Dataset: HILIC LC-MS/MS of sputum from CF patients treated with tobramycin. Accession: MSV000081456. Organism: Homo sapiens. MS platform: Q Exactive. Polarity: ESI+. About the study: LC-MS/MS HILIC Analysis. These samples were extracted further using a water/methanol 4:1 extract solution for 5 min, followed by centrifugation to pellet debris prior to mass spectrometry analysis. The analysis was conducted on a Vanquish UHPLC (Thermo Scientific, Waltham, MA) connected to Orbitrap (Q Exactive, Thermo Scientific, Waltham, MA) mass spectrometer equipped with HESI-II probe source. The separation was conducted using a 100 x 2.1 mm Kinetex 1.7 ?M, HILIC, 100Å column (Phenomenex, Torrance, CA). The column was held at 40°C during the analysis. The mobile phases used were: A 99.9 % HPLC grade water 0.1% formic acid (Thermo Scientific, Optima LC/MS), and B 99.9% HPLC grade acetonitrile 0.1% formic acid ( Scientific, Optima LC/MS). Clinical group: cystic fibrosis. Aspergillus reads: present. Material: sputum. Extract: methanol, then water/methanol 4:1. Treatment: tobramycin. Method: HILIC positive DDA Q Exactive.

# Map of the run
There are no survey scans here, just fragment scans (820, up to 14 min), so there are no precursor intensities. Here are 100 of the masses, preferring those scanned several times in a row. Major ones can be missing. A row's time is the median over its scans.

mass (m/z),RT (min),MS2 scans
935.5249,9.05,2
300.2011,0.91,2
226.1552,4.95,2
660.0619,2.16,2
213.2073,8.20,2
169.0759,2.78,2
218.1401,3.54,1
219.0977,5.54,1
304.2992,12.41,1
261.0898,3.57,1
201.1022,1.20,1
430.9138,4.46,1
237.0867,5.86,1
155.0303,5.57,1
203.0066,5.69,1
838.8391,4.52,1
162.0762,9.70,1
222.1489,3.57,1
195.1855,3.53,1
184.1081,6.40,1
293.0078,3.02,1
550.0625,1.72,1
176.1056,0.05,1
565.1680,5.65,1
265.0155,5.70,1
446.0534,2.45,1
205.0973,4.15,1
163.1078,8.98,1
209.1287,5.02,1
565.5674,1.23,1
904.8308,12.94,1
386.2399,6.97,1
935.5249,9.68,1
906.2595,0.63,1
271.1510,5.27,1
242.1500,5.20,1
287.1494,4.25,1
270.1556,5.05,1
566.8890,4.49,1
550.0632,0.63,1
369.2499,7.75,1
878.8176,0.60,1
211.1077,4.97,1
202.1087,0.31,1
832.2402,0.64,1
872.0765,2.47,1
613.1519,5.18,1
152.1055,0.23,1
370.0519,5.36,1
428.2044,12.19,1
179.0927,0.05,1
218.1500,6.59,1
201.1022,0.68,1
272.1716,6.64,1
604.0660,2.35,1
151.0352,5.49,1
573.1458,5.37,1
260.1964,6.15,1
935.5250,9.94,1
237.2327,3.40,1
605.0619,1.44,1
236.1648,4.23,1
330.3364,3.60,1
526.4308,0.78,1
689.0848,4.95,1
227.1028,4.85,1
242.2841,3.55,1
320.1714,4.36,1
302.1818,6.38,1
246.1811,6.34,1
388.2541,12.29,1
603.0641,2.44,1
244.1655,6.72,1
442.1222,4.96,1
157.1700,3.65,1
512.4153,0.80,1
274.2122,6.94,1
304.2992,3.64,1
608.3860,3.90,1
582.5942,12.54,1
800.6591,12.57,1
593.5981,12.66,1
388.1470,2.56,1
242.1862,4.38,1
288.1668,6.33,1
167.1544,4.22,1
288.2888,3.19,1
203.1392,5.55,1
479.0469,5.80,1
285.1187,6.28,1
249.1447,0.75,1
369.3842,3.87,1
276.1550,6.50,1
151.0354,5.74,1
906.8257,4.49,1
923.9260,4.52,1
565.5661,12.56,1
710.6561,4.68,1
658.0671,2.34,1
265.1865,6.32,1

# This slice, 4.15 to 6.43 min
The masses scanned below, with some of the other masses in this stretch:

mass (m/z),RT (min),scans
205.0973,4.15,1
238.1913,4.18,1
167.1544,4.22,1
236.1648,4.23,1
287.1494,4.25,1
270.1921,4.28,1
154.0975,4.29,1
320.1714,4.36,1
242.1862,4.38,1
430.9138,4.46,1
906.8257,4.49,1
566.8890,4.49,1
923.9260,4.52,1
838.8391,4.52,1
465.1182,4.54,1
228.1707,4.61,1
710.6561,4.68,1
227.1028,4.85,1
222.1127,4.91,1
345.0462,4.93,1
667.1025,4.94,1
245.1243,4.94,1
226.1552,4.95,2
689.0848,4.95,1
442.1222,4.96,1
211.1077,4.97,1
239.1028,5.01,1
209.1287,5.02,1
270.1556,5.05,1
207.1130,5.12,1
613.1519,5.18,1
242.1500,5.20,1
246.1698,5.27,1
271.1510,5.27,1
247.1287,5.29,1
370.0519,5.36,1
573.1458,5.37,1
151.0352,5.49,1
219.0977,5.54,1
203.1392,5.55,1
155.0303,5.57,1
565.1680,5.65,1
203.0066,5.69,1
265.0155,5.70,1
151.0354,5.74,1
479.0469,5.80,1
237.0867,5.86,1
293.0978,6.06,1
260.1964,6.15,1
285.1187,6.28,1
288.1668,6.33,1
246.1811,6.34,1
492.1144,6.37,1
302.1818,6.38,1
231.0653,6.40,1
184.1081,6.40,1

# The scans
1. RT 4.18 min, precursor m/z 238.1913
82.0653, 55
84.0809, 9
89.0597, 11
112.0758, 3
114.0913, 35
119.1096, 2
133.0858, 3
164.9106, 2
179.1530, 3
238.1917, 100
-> Tentative composition C13H24N3O+. Estimated probability 0.73.
Peak assignments: 238.1917 C13H24N3O+ (precursor) | 114.0913 C6H12NO+ | 112.0758 C6H10NO+ | 84.0809 C5H10N+ | 82.0653 C5H8N+
Structure candidates for C13H23N3O [M+H]+, most likely first: 0.13 CC(=O)NCCCCNCCCn1cccc1 (in silico) | 0.07 N-cyclohexyl-N'-(2-(4-morpholinyl)ethyl)carbodiimide, C(=NCCN1CCOCC1)=NC1CCCCC1 | 0.80 other

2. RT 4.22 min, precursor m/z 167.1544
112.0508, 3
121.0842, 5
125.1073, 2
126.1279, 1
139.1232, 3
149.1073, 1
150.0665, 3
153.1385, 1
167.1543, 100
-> Tentative composition C10H19N2+.

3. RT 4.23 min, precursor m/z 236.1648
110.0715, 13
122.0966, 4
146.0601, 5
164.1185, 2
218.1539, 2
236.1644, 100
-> Tentative composition C14H22NO2+.

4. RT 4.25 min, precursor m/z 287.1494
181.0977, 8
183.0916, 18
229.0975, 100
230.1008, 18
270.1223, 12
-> Losses from the precursor: NH3 to 270.1223. Candidate ion formulas, none certain: C15H19N4O2+ 0.73. Top candidate: [M+H]+ of C15H18N4O2. Assuming C15H19N4O2+: assigned product ions: 229.0975 C13H13N2O2+, 183.0916 C12H11N2+, 181.0977 C9H13N2O2+. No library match.

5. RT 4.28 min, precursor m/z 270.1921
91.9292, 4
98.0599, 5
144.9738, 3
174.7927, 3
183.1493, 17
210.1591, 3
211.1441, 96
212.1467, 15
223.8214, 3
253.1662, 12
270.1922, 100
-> [M+H]+ of C12H23N5O2; a weak lead is cyclo(L-Leu-Arg), CC(C)CC1NC(=O)C(CCCNC(=N)N)NC1=O or something close to it. Estimated probability 0.51.
Peak assignments: 270.1922 C12H24N5O2+ (precursor) | 253.1662 C12H21N4O2+ | 211.1441 C11H19N2O2+ | 183.1493 C10H19N2O+ | 98.0599 C5H8NO+
Structure candidates for C12H23N5O2 [M+H]+, most likely first: 0.36 cyclo(L-Leu-Arg), CC(C)CC1NC(=O)C(CCCNC(=N)N)NC1=O | 0.08 CCC(C)C1NC(=O)C(CCCNC(=N)N)NC1=O (in silico) | 0.56 other

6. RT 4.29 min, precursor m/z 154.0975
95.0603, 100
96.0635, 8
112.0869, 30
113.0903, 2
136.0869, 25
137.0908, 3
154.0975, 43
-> [M+H]+ of C7H11N3O, probably N-Acetylhistamine, CC(=O)NCCc1c[nH]cn1. Estimated probability 0.88.
Peak assignments: 154.0975 C7H12N3O+ (precursor) | 136.0869 C7H10N3+ | 112.0869 C5H10N3+ | 95.0603 C5H7N2+ (piece *CCc1c[nH]cn1)
Structure candidates for C7H11N3O [M+H]+, most likely first: 0.88 N-Acetylhistamine, CC(=O)NCCc1c[nH]cn1 | 0.12 other

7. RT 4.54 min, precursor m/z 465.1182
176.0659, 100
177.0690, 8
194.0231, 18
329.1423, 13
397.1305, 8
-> Formula: undetermined. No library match.

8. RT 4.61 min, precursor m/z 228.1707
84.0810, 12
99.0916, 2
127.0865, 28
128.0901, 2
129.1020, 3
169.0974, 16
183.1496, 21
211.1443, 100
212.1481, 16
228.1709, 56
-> Likely formula C11H21N3O2 ([M+H]+, ion C11H22N3O2+). Estimated probability 0.89.
Peak assignments: 228.1709 C11H22N3O2+ (precursor) | 211.1443 C11H19N2O2+ | 183.1496 C10H19N2O+ | 169.0974 C8H13N2O2+ | 127.0865 C6H11N2O+ | 84.0810 C5H10N+
Structure candidates for C11H21N3O2 [M+H]+, most likely first: 0.18 3-(4-aminobutyl)-6-propan-2-ylpiperazine-2,5-dione, CC(C)C1NC(=O)C(CCCCN)NC1=O (in silico) | 0.82 other

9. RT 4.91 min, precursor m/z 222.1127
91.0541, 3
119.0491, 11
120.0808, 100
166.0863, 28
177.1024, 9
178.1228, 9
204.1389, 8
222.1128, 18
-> [M+H]+ of C12H15NO3; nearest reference CCC(=O)NC(Cc1ccccc1)C(=O)O, or a close isomer.
Peak assignments: 222.1128 C12H16NO3+ (precursor) | 178.1228 C11H16NO+ | 166.0863 C9H12NO2+ | 120.0808 C8H10N+ | 119.0491 C8H7O+ | 91.0541 C7H7+

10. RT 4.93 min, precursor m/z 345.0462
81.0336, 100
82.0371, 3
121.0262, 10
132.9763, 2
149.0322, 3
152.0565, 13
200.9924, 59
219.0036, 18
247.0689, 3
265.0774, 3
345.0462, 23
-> Thymidine 5'-monophosphate, C10H15N2O8P, [M+Na]+, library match (level 2). SMILES C(OP(=O)(O)O)C1OC(n2cc(C)c(=O)[nH]c2=O)CC1O Regioisomers cannot be ruled out by MS2.
Peak assignments: 345.0462 C10H15N2NaO8P+ (precursor) | 247.0689 C10H12N2NaO4+ | 200.9924 C5H7NaO5P+ | 149.0322 C5H6N2NaO2+ | 121.0262 C5H6NaO2+ | 81.0336 C5H5O+

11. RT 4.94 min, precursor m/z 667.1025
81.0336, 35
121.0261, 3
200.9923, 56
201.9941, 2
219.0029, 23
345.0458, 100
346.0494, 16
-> Elutes with scan 10, and together they fit one molecule, C10H15N2O8P, as [M+Na]+ there and [2M+Na]+ here. That would make the ion C20H30N4NaO16P2+.
Peak assignments: 200.9923 C5H7NaO5P+ | 81.0336 C5H5O+

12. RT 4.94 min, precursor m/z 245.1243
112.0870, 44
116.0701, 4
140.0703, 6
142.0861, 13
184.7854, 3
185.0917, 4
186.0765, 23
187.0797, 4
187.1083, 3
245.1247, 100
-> Likely formula C9H16N4O4 ([M+H]+, ion C9H17N4O4+). Estimated probability 0.95. Likely class: Carboxylic acids and derivatives.
Peak assignments: 245.1247 C9H17N4O4+ (precursor) | 187.1083 C8H15N2O3+ | 186.0765 C8H12NO4+ | 185.0917 C8H13N2O3+ | 142.0861 C7H12NO2+ | 140.0703 C7H10NO2+ | 116.0701 C5H10NO2+ | 112.0870 C5H10N3+
Structure candidates for C9H16N4O4 [M+H]+, most likely first: 0.05 CC(=O)C(=O)NC(CCCNC(=N)N)C(=O)O (in silico) | 0.05 CC(=O)C(=O)OC(=O)C(N)CCCN=C(N)N | 0.04 N=C(N)NCCC(O)C(C(=O)O)N1CCC1=O | 0.86 other

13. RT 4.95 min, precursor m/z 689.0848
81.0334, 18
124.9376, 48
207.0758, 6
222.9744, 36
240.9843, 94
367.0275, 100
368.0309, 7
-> The ion is best explained as C15H35N2O22P2S+.
Peak assignments: 240.9843 C6H11O4P2S+ | 207.0758 C10H11N2O3+ | 81.0334 C5H5O+

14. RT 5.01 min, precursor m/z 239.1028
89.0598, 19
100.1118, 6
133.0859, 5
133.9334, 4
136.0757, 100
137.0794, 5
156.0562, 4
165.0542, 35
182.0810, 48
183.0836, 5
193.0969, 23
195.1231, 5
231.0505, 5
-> Likely Gly-Tyr, NCC(=O)NC(Cc1ccc(O)cc1)C(=O)O or a close isomer (C11H14N2O4, [M+H]+). Estimated probability 0.90. Likely class: Carboxylic acids and derivatives.
Peak assignments: 193.0969 C10H13N2O2+ | 182.0810 C9H12NO3+ | 165.0542 C9H9O3+ | 136.0757 C8H10NO+ | 89.0598 C4H9O2+

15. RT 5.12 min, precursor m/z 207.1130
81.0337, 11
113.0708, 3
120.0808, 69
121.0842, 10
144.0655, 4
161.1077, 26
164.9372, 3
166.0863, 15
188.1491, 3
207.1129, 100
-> Likely formula C11H14N2O2 ([M+H]+, ion C11H15N2O2+). Estimated probability 0.95.
Peak assignments: 207.1129 C11H15N2O2+ (precursor) | 166.0863 C9H12NO2+ | 161.1077 C10H13N2+ | 120.0808 C8H10N+ | 81.0337 C5H5O+
Structure candidates for C11H14N2O2 [M+H]+, most likely first: 0.20 CC(=N)NC(Cc1ccccc1)C(=O)O (in silico) | 0.80 other

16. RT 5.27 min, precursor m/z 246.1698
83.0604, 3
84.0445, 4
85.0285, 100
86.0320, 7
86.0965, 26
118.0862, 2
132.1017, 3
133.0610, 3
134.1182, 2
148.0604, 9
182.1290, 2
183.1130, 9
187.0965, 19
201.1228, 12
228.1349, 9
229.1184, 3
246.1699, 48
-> The ion is C12H24NO4+. Estimated probability 1.00.
Peak assignments: 246.1699 C12H24NO4+ (precursor) | 187.0965 C9H15O4+ | 148.0604 C5H10NO4+ | 86.0965 C5H12N+ | 85.0285 C4H5O2+

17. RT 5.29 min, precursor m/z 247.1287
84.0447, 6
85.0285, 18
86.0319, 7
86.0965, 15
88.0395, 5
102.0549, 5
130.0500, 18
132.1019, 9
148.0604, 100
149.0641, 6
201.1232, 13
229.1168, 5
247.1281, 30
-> Likely formula C10H18N2O5 ([M+H]+, ion C10H19N2O5+). Estimated probability 0.98.
Peak assignments: 247.1281 C10H19N2O5+ (precursor) | 201.1232 C9H17N2O3+ | 148.0604 C5H10NO4+ | 132.1019 C6H14NO2+ | 130.0500 C5H8NO3+ | 102.0549 C4H8NO2+ | 88.0395 C3H6NO2+ | 86.0965 C5H12N+ | 85.0285 C4H5O2+ | 84.0447 C4H6NO+

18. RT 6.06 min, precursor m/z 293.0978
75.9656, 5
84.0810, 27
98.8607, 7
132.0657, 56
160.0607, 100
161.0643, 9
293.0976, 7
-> [M+H]+ of C10H16N2O8, probably EDTA, O=C(O)CN(CCN(CC(=O)O)CC(=O)O)CC(=O)O. Estimated probability 0.88.
Peak assignments: 293.0976 C10H17N2O8+ (precursor) | 160.0607 C6H10NO4+ (piece *CCN(CC(=O)O)CC(=O)O) | 132.0657 C5H10NO3+ | 84.0810 C5H10N+
Structure candidates for C10H16N2O8 [M+H]+, most likely first: 0.88 EDTA, O=C(O)CN(CCN(CC(=O)O)CC(=O)O)CC(=O)O | 0.12 other

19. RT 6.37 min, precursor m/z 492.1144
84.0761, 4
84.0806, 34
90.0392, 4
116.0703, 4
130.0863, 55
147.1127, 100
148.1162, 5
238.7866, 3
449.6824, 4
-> Small ions: 147.1127 C6H15N2O2+, 130.0863 C6H12NO2+, 84.0806 C5H10N+. Often a marker: 84.0806 (lysine or pipecolate immonium); isomers are possible. Candidate ion formulas, none certain: C15H22N7O10S+ 0.17. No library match.

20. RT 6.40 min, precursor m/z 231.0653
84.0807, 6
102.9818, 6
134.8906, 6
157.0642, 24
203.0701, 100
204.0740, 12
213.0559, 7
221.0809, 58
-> Losses from the precursor: CO to 203.0701, C2H2O3 to 157.0642. Small ions: 84.0807 C5H10N+. Formula: undetermined. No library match.

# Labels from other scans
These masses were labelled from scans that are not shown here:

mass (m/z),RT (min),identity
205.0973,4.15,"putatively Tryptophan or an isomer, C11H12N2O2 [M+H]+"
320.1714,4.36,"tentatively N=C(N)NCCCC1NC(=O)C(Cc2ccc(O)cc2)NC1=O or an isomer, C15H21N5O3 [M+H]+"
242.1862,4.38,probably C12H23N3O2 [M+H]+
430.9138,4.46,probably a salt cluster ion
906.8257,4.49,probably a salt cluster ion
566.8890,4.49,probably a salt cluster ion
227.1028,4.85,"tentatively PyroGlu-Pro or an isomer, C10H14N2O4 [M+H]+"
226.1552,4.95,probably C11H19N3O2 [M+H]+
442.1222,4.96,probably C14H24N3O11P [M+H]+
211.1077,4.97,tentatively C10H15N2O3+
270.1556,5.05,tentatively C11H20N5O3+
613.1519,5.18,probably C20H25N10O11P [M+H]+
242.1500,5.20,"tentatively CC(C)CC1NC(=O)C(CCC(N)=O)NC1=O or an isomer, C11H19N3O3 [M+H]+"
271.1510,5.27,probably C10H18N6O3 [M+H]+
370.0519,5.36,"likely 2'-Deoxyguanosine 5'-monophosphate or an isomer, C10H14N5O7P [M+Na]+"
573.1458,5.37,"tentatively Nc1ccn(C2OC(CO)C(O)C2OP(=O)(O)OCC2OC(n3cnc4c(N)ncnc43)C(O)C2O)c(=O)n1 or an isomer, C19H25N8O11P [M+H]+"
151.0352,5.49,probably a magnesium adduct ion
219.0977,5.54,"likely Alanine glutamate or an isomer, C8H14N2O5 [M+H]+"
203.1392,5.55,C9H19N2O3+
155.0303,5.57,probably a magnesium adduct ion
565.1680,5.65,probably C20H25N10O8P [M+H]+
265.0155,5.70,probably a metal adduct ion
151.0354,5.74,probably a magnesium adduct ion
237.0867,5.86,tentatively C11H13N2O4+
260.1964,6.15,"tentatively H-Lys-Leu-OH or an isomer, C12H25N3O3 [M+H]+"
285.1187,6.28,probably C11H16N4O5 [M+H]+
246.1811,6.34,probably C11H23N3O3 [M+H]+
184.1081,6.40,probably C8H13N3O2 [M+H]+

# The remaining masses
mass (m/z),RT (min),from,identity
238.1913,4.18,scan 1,tentatively C13H24N3O+
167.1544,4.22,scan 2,tentatively C10H19N2+
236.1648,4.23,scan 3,tentatively C14H22NO2+
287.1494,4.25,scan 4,unlabelled
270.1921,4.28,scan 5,"tentatively cyclo(L-Leu-Arg) or an isomer, C12H23N5O2 [M+H]+"
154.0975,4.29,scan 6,"likely N-Acetylhistamine, C7H11N3O [M+H]+"
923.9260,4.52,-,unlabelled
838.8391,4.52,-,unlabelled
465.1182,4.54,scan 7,unlabelled
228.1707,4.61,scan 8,probably C11H21N3O2 [M+H]+
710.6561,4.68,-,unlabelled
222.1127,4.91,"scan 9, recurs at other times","tentatively CCC(=O)NC(Cc1ccccc1)C(=O)O or an isomer, C12H15NO3 [M+H]+ (perhaps background, or a peak's tail)"
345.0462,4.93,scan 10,"putatively Thymidine 5'-monophosphate, C10H15N2O8P [M+Na]+"
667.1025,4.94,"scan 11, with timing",probably [2M+Na]+ of the molecule that gives 345.0462 (putatively Thymidine 5'-monophosphate)
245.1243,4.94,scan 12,probably C9H16N4O4 [M+H]+
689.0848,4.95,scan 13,C15H35N2O22P2S+
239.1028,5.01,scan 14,"likely Gly-Tyr or an isomer, C11H14N2O4 [M+H]+"
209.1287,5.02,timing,probably [M+H-NH3]+ of the molecule that gives 226.1552 (C11H19N3O2)
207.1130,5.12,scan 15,probably C11H14N2O2 [M+H]+
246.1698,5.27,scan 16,C12H24NO4+
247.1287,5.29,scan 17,probably C10H18N2O5 [M+H]+
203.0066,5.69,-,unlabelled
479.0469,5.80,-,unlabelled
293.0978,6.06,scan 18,"likely EDTA, C10H16N2O8 [M+H]+, usually a lab contaminant"
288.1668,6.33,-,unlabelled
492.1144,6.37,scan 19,unlabelled
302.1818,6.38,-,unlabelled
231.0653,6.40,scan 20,unlabelled

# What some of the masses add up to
- At 4.93 min, 2 masses probably come from one molecule, putatively Thymidine 5'-monophosphate (C10H15N2O8P): 345.0462 [M+Na]+ and 667.1025 [2M+Na]+.
- At 4.95 min, 2 masses probably come from one molecule, C11H19N3O2: 226.1552 [M+H]+ and 209.1287 [M+H-NH3]+.